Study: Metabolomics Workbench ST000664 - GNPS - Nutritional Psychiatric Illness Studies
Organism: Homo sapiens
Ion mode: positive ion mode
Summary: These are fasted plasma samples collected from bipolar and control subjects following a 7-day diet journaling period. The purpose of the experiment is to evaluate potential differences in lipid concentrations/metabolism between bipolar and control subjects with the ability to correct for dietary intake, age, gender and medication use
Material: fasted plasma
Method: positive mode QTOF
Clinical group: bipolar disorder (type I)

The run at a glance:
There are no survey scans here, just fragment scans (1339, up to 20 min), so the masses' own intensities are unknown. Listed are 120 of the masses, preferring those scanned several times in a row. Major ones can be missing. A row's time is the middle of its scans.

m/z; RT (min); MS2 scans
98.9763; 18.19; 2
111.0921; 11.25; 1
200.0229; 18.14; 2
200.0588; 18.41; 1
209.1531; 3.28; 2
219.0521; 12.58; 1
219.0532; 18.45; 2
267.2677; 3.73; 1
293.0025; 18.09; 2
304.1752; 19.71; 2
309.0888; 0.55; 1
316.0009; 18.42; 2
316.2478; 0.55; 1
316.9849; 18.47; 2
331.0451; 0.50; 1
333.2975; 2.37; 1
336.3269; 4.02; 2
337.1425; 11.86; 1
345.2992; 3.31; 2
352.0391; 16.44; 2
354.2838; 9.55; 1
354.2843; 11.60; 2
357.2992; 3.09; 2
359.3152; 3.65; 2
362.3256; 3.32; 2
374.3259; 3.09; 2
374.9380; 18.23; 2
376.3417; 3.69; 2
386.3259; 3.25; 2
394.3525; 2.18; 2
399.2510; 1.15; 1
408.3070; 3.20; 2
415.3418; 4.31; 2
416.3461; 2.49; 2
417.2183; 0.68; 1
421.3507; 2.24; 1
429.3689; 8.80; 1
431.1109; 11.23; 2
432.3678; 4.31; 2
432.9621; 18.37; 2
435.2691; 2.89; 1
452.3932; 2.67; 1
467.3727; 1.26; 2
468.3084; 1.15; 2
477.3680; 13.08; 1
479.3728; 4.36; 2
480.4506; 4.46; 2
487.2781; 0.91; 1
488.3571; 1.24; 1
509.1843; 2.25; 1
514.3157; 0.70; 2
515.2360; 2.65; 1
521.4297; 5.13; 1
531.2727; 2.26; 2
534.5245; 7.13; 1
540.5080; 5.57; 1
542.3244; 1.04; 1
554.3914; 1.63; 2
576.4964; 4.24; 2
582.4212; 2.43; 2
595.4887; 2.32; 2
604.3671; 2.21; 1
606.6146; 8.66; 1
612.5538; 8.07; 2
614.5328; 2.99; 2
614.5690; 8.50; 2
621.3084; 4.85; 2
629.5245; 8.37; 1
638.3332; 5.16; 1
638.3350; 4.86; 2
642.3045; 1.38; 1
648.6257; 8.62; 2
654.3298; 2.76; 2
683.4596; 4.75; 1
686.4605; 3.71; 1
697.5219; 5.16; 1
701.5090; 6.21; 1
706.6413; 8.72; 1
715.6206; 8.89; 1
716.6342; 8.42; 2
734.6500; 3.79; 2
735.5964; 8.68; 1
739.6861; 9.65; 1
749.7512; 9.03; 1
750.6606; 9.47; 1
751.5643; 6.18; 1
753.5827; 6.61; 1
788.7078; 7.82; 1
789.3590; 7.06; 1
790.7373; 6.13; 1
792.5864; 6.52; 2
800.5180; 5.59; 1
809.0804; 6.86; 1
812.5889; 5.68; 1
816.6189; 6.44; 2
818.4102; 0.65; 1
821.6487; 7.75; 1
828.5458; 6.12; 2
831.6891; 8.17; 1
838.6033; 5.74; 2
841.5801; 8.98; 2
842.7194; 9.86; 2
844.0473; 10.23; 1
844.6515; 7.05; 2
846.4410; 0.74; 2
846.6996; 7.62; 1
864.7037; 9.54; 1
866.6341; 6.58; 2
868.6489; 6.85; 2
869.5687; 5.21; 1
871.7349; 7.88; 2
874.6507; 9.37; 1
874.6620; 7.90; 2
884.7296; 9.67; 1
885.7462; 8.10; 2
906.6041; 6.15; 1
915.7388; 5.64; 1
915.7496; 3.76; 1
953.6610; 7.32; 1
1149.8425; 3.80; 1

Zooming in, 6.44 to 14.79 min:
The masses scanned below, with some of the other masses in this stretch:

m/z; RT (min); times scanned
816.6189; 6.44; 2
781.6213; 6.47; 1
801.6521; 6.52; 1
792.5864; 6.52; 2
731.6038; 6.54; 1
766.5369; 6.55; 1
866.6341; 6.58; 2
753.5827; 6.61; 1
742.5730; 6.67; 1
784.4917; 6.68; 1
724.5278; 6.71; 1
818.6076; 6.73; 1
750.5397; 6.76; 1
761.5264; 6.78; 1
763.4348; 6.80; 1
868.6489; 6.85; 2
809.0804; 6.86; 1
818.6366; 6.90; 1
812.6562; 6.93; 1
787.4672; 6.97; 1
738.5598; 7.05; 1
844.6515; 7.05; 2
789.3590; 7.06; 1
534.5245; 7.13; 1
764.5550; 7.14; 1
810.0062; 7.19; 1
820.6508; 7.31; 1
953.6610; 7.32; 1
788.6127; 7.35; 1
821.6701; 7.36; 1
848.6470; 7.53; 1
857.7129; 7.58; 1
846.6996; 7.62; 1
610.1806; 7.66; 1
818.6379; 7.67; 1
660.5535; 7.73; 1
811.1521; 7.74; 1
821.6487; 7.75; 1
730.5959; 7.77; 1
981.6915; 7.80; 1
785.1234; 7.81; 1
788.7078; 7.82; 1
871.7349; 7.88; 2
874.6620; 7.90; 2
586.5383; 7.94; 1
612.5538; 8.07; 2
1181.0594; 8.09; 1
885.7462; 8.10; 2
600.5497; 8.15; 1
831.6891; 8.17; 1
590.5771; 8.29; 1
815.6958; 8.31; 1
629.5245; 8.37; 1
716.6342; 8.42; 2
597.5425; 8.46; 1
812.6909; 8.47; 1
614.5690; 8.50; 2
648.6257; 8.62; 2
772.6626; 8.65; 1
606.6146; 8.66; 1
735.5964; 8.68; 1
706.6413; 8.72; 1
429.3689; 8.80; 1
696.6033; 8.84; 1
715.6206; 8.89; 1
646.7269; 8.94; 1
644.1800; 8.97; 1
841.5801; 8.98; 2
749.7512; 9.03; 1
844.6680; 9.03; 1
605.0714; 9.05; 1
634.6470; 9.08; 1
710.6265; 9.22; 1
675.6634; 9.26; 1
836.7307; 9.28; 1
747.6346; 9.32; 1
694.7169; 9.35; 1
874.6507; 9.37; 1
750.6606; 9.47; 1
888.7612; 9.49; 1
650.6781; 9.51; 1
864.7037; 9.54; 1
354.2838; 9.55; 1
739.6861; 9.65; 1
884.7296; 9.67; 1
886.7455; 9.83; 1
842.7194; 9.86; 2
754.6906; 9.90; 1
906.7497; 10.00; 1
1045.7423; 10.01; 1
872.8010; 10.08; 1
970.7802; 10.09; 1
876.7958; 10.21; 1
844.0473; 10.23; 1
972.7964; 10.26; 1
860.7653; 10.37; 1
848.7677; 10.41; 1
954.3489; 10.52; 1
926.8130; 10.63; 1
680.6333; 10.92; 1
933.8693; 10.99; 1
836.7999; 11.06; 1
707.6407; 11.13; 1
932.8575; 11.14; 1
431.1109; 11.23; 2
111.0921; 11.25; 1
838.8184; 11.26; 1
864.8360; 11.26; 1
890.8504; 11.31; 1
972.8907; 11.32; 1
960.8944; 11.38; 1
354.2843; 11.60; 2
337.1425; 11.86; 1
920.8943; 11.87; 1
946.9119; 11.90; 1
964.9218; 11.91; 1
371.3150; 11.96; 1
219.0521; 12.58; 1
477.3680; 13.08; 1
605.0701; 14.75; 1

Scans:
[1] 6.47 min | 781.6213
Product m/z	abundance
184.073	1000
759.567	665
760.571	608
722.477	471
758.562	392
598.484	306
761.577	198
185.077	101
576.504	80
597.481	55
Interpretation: A weak lead: SM 40:4;O2, C45H85N2O6P, [M+H]+.

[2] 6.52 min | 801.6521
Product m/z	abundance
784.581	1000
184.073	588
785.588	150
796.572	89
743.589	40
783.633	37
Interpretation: Best ion formula, uncertain: C45H90N2O7P+. This scan alone may not settle the call.

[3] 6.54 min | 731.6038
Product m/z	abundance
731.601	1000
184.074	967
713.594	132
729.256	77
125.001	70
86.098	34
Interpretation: sphingomyelin; SM 36:1;O2; C41H83N2O6P; [M+H]+.
Peak assignments: 731.601: C41H84N2O6P+ precursor | 713.594: C41H82N2O5P+ (H2O lost) | 184.074: C5H15NO4P+ | 125.001: C2H6O4P+

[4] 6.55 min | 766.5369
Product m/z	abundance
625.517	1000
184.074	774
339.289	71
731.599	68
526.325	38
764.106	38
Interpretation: Ion formula C43H77NO8P+; adduct and structure open.

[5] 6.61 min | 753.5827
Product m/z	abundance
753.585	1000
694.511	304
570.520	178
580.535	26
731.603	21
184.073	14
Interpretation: Appears at about the same time as scan 3, and together they fit one molecule, C41H83N2O6P, as [M+H]+ there and [M+Na]+ here. Probably SM 36:1;O2, C41H83N2O6P, as [M+Na]+.
Peak assignments: 753.585: C41H83N2NaO6P+ precursor | 694.511: C38H74NNaO6P+ (C3H9N lost)

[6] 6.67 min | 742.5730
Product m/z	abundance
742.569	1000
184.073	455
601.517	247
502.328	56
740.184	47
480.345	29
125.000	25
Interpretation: Level 3: PC O-34:3 | C42H80NO7P | [M+H]+.
Peak assignments: 742.569: C42H81NO7P+ precursor | 502.328: C26H49NO6P+ | 480.345: C24H51NO6P+ | 184.073: C5H15NO4P+ | 125.000: C2H6O4P+

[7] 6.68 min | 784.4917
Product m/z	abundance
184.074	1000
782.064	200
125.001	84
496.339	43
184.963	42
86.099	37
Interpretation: Precursor ion composition C45H71NO8P+; no structure assigned.
Peak assignments: 184.074: C5H15NO4P+ | 125.001: C2H6O4P+

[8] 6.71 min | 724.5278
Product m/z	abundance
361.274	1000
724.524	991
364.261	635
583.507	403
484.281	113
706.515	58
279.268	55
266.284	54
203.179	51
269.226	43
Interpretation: A weak lead: PE O-36:5, C41H74NO7P, [M+H]+.
Peak assignments: 724.524: C41H75NO7P+ precursor | 706.515: C41H73NO6P+ (H2O lost) | 583.507: C39H67O3+ | 484.281: C25H43NO6P+ | 364.261: C18H39NO4P+ | 361.274: C23H37O3+ | 279.268: C19H35O+ | 269.226: C20H29+ | 266.284: C18H36N+ | 203.179: C15H23+

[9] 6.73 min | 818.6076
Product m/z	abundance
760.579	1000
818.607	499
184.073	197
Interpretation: A weak lead: PC O-40:7, C48H84NO7P, [M+H]+.
Peak assignments: 818.607: C48H85NO7P+ precursor | 184.073: C5H15NO4P+

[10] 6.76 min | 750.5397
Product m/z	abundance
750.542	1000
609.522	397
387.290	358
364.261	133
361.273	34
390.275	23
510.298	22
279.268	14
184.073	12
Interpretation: Ion formula C43H77NO7P+; adduct and structure open.
Peak assignments: 750.542: C43H77NO7P+ precursor | 510.298: C27H45NO6P+ | 390.275: C20H41NO4P+ | 387.290: C25H39O3+ | 361.273: C23H37O3+

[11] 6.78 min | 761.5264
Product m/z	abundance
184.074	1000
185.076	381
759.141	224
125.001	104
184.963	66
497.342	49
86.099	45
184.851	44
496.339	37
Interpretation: A weak lead: SM 38:8;O3, C43H73N2O7P, [M+H]+. This scan alone may not settle the call.
Peak assignments: 184.074: C5H15NO4P+ | 125.001: C2H6O4P+

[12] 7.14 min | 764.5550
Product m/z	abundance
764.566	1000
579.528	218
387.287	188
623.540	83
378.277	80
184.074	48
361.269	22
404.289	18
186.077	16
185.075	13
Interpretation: Ion formula C44H79NO7P+; adduct and structure open.
Peak assignments: 764.566: C44H79NO7P+ precursor | 387.287: C25H39O3+ | 186.077: C8H12NO4+ | 184.074: C5H15NO4P+

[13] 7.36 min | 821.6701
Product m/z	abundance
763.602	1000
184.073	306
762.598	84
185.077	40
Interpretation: Best ion formula, uncertain: C45H94N2O8P+.
Peak assignments: 763.602: C41H84N2O8P+ (C4H10 lost) | 762.598: C42H85NO8P+ (C3H9N lost) | 184.073: C5H15NO4P+

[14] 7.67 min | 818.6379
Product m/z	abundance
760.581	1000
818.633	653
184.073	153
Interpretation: Ion formula C47H90NNaO6P+; adduct and structure open. This ion alone may not settle the call.

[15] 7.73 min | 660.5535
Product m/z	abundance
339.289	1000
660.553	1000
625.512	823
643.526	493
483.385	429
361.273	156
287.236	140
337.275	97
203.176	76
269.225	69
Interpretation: Ion formula C41H74NO5+; adduct and structure open.
Peak assignments: 660.553: C41H74NO5+ precursor | 643.526: C41H71O5+ (NH3 lost) | 361.273: C23H37O3+ | 339.289: C21H39O3+ | 337.275: C21H37O3+ | 287.236: C20H31O+ | 269.225: C20H29+

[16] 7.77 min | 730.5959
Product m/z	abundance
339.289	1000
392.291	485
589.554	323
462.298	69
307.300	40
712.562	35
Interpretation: Ranked ion formulas (unconfirmed): C45H80NO6+ 0.43.

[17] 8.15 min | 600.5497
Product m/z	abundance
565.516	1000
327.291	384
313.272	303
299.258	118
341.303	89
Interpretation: Best ion formula, uncertain: C36H74NO5+.
Peak assignments: 565.516: C36H69O4+ (H2O + NH3 lost) | 341.303: C21H41O3+ | 327.291: C20H39O3+ | 313.272: C19H37O3+ | 299.258: C18H35O3+

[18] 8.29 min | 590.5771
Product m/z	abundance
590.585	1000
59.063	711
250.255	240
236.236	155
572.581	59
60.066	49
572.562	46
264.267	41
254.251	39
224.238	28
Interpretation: Best ion formula, uncertain: C39H76NO2+.

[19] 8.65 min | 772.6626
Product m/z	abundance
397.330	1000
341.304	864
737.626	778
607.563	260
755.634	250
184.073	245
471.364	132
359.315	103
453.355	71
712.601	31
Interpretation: Likely formula C45H86O8 ([M+NH4]+, ion C45H90NO8+).
Peak assignments: 755.634: C45H87O8+ (NH3 lost) | 737.626: C45H85O7+ (H2O + NH3 lost) | 607.563: C39H75O4+ | 397.330: C24H45O4+ | 359.315: C21H43O4+ | 341.304: C21H41O3+

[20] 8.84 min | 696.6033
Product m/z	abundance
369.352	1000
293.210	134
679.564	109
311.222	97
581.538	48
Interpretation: Ranked ion formulas (unconfirmed): C42H83NO4P+ 0.21.

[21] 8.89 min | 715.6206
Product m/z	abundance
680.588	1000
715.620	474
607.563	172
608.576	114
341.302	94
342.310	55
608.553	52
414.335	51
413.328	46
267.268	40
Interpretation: Best ion formula, uncertain: C42H84NO7+. What was isolated is the M+1 isotope of that ion.

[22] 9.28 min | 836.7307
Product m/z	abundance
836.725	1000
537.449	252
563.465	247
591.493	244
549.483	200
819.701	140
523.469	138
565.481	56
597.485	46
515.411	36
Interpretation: Level 4: C51H98NO7+.
Peak assignments: 565.481: C35H65O5+ | 563.465: C35H63O5+ | 537.449: C33H61O5+ | 523.469: C33H63O4+

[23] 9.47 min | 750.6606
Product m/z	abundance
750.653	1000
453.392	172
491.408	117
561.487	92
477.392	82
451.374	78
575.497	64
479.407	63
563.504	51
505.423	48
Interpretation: The ion is best explained as C46H88NO6+.
Peak assignments: 563.504: C36H67O4+ | 561.487: C36H65O4+ | 505.423: C32H57O4+ | 491.408: C31H55O4+ | 479.407: C30H55O4+ | 477.392: C30H53O4+ | 453.392: C28H53O4+

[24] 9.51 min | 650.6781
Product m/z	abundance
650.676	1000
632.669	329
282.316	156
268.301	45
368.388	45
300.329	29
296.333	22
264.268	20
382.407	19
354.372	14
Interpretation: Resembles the [M+H]+ spectrum of Cer 42:0;O2 (m/z 652.6602); the precursor differs by +CH2 -O. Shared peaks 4, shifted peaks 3. Formula C43H87NO2, [M+H]+. The formula is firmer than the structure.
Peak assignments: 650.676: C43H88NO2+ precursor | 632.669: C43H86NO+ (H2O lost) | 368.388: C24H50NO+ | 354.372: C23H48NO+ | 300.329: C19H42NO+ | 296.333: C20H42N+ | 282.316: C19H40N+ | 268.301: C18H38N+ | 264.268: C18H34N+

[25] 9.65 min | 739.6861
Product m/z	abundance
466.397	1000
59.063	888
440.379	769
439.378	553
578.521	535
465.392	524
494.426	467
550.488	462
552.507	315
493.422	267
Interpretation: Best ion formula, uncertain: C45H91N2O5+. This ion alone may not settle the call.

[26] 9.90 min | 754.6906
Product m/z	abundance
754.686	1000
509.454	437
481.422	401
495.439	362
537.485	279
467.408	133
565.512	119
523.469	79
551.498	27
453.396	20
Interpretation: Ion formula C46H92NO6+; adduct and structure open. Class: Glycerolipids.
Peak assignments: 754.686: C46H92NO6+ precursor | 537.485: C34H65O4+ | 523.469: C33H63O4+ | 509.454: C32H61O4+ | 495.439: C31H59O4+ | 481.422: C30H57O4+ | 467.408: C29H55O4+ | 453.396: C28H53O4+

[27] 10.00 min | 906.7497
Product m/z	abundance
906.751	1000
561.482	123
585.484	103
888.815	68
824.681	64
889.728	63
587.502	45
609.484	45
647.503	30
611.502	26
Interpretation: Ion formula C58H100NO6+; adduct and structure open.
Peak assignments: 906.751: C58H100NO6+ precursor | 889.728: C58H97O6+ (NH3 lost) | 824.681: C52H90NO6+ (C6H10 lost) | 647.503: C43H67O4+ | 611.502: C40H67O4+ | 609.484: C40H65O4+ | 587.502: C38H67O4+ | 585.484: C38H65O4+

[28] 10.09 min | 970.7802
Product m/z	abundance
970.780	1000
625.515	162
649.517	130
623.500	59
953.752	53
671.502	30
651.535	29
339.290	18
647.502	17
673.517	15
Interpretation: Ion formula C63H104NO6+; adduct and structure open.
Peak assignments: 970.780: C63H104NO6+ precursor | 673.517: C45H69O4+ | 671.502: C45H67O4+ | 651.535: C43H71O4+ | 649.517: C43H69O4+ | 647.502: C43H67O4+ | 625.515: C41H69O4+ | 623.500: C41H67O4+ | 339.290: C21H39O3+

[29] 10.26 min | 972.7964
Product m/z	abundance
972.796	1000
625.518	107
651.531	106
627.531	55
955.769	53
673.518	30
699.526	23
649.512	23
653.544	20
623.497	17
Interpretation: Ion formula C63H106NO6+; adduct and structure open.
Peak assignments: 972.796: C63H106NO6+ precursor | 955.769: C63H103O6+ (NH3 lost) | 673.518: C45H69O4+ | 651.531: C43H71O4+ | 627.531: C41H71O4+ | 625.518: C41H69O4+

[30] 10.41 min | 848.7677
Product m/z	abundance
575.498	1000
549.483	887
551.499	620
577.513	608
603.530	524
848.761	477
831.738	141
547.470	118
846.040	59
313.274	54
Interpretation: The ion is best explained as C53H102NO6+.
Peak assignments: 831.738: C53H99O6+ (NH3 lost) | 547.470: C35H63O4+ | 313.274: C19H37O3+

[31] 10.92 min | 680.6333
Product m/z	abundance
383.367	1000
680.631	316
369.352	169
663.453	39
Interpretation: Ion formula C46H82NO2+; adduct and structure open.
Peak assignments: 680.631: C46H82NO2+ precursor | 383.367: C28H47+ | 369.352: C27H45+

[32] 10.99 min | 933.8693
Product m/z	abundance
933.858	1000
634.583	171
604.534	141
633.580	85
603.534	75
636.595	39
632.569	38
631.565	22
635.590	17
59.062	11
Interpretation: Best ion formula, uncertain: C59H114NO6+. What was isolated is the M+1 isotope of that ion.

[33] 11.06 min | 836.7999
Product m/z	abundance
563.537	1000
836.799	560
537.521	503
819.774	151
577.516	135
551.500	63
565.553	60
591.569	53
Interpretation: TG O-50:1, C53H102O5, [M+NH4]+ (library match).
Peak assignments: 836.799: C53H106NO5+ precursor | 565.553: C37H73O3+ | 563.537: C37H71O3+ | 551.500: C35H67O4+ | 537.521: C35H69O3+

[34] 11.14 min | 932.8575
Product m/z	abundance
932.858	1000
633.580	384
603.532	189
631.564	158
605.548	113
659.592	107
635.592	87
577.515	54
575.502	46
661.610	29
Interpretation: Ion formula C59H114NO6+; adduct and structure open.
Peak assignments: 932.858: C59H114NO6+ precursor | 661.610: C43H81O4+ | 633.580: C41H77O4+ | 631.564: C41H75O4+ | 605.548: C39H73O4+ | 603.532: C39H71O4+ | 575.502: C37H67O4+

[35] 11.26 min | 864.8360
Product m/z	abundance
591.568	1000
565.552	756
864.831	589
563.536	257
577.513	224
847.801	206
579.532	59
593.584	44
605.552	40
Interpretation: Ion formula C55H110NO5+; adduct and structure open.
Peak assignments: 864.831: C55H110NO5+ precursor | 593.584: C39H77O3+ | 591.568: C39H75O3+ | 579.532: C37H71O4+ | 565.552: C37H73O3+ | 563.536: C37H71O3+

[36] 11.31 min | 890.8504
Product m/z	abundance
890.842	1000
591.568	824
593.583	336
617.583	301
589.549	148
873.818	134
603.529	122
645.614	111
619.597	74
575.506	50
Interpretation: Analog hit: TG 56:2 | [M+NH4]+ | delta -42.0106 | -C2H2O. 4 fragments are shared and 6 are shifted. Likely C57H108O5, observed as [M+NH4]+. The formula is firmer than the structure.
Peak assignments: 617.583: C41H77O3+ | 593.583: C39H77O3+ | 591.568: C39H75O3+

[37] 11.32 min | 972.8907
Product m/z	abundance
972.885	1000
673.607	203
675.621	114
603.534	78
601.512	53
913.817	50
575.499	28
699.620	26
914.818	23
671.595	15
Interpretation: The ion is best explained as C62H118NO6+.
Peak assignments: 913.817: C59H109O6+ (C3H9N lost) | 671.595: C44H79O4+ | 603.534: C39H71O4+ | 575.499: C37H67O4+

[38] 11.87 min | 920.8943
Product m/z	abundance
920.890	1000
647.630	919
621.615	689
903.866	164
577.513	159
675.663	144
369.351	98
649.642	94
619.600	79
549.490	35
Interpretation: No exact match. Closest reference: TG O-50:1 ([M+NH4]+ 836.8066), shifted by +84.0939 (+C6H12). (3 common, 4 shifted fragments) Likely C59H114O5, observed as [M+NH4]+. The scaffold is a hypothesis.
Peak assignments: 675.663: C45H87O3+ | 647.630: C43H83O3+ | 621.615: C41H81O3+

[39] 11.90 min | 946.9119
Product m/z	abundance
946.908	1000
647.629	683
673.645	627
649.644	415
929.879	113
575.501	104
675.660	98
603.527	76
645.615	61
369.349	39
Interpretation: Ion formula C61H120NO5+; adduct and structure open.
Peak assignments: 946.908: C61H120NO5+ precursor | 675.660: C45H87O3+ | 673.645: C45H85O3+ | 647.629: C43H83O3+ | 645.615: C43H81O3+ | 369.349: C27H45+

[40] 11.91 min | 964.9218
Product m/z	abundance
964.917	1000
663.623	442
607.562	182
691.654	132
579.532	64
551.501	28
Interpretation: Formula only (level 4): ion C61H122NO6+; adduct uncertain.
Peak assignments: 607.562: C39H75O4+ | 579.532: C37H71O4+ | 551.501: C35H67O4+

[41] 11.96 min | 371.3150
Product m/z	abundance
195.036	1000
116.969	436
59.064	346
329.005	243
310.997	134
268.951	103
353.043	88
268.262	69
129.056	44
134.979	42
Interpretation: Best ion formula, uncertain: C22H43O4+. This spectrum alone may not be enough to confirm it.

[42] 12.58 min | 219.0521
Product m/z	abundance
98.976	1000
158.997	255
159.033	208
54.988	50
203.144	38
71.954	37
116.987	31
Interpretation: Likely metal adduct ion.

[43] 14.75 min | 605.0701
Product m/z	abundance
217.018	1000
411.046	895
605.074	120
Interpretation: Ranked ion formulas (unconfirmed): C24H22NaO17+ 0.08.

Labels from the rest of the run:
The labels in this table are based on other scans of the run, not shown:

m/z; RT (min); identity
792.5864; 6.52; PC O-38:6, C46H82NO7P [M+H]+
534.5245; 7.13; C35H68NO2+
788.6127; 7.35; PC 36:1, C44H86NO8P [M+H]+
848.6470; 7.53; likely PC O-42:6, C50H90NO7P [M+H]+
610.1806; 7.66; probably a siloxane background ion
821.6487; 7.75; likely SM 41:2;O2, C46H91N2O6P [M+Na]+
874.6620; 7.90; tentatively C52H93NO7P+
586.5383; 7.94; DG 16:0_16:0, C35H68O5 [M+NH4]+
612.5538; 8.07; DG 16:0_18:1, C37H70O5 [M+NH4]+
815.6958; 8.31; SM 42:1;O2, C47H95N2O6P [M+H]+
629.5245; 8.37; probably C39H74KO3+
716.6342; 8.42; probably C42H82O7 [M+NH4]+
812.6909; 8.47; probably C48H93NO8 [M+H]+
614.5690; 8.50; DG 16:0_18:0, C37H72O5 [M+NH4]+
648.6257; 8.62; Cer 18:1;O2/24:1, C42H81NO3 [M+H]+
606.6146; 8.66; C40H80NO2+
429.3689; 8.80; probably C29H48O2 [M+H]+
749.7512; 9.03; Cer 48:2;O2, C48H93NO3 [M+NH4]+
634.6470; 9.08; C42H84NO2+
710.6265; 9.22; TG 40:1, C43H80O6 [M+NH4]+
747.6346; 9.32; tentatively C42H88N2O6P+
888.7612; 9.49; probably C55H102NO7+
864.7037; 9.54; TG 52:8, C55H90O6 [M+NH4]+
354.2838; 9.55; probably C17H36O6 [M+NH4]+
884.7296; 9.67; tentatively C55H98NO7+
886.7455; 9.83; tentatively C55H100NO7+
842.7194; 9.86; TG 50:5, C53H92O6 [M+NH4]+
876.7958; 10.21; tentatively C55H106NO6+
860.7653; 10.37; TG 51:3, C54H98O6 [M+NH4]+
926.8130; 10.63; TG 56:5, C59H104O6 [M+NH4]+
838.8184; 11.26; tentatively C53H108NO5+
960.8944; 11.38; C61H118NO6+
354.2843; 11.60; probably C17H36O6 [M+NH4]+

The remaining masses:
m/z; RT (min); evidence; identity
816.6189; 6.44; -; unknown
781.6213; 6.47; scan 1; tentatively SM 40:4;O2, C45H85N2O6P [M+H]+
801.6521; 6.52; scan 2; tentatively C45H90N2O7P+
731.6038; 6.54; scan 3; SM 36:1;O2, C41H83N2O6P [M+H]+
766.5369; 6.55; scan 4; probably C43H77NO8P+
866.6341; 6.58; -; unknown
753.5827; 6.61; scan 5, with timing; probably [M+Na]+ of the molecule that gives 731.6038 (SM 36:1;O2)
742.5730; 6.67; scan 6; PC O-34:3, C42H80NO7P [M+H]+
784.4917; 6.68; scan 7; C45H71NO8P+
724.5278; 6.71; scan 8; tentatively PE O-36:5, C41H74NO7P [M+H]+
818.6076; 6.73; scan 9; tentatively PC O-40:7, C48H84NO7P [M+H]+
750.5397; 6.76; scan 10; C43H77NO7P+
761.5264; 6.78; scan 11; tentatively SM 38:8;O3, C43H73N2O7P [M+H]+
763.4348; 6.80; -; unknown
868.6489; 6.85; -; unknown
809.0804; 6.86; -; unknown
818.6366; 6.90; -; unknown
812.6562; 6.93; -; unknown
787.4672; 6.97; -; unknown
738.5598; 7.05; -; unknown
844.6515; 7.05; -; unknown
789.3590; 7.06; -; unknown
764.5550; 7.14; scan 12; C44H79NO7P+
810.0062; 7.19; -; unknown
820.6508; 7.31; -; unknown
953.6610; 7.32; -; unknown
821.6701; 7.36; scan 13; tentatively C45H94N2O8P+
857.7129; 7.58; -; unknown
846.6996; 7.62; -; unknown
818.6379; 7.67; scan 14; probably C47H90NNaO6P+
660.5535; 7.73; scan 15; C41H74NO5+
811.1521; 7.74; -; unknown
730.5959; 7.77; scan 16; unknown
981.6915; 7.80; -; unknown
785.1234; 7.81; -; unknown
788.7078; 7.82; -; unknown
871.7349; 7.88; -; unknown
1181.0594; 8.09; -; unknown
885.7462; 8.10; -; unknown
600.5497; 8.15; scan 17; tentatively C36H74NO5+
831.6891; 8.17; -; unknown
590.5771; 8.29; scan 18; tentatively C39H76NO2+
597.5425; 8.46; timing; probably [M+H]+ of the molecule that gives 614.5690 (DG 16:0_18:0)
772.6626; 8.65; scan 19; probably C45H86O8 [M+NH4]+
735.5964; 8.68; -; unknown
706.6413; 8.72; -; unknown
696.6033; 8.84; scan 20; unknown
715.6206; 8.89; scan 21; perhaps an isotope peak of C42H84NO7+
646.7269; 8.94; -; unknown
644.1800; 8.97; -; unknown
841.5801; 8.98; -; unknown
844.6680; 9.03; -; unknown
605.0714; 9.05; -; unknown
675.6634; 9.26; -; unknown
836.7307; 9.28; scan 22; C51H98NO7+
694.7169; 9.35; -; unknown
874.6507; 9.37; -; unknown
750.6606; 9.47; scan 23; C46H88NO6+
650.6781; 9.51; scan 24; probably C43H87NO2 [M+H]+
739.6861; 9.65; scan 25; tentatively C45H91N2O5+
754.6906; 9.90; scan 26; C46H92NO6+
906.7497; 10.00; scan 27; C58H100NO6+
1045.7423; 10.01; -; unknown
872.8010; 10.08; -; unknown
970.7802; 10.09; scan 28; C63H104NO6+
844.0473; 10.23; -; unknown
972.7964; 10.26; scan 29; C63H106NO6+
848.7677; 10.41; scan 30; C53H102NO6+
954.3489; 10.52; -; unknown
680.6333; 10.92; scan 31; C46H82NO2+
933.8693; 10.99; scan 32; perhaps an isotope peak of C59H114NO6+
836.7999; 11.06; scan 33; putatively TG O-50:1, C53H102O5 [M+NH4]+
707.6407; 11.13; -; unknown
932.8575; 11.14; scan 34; C59H114NO6+
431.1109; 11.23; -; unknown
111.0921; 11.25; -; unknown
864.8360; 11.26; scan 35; C55H110NO5+
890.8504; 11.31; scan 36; probably C57H108O5 [M+NH4]+
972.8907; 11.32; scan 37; C62H118NO6+
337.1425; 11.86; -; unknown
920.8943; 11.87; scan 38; probably C59H114O5 [M+NH4]+
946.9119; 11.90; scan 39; C61H120NO5+
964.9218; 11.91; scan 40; C61H122NO6+
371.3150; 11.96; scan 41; tentatively C22H43O4+
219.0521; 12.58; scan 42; probably a metal adduct ion
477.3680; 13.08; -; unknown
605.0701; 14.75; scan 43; unknown

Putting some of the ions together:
- At 6.54 min, 2 masses probably come from one molecule, SM 36:1;O2 (C41H83N2O6P): 731.6038 [M+H]+ and 753.5827 [M+Na]+.
- At 8.50 min, 2 masses probably come from one molecule, DG 16:0_18:0 (C37H72O5): 614.5690 [M+NH4]+ and 597.5425 [M+H]+.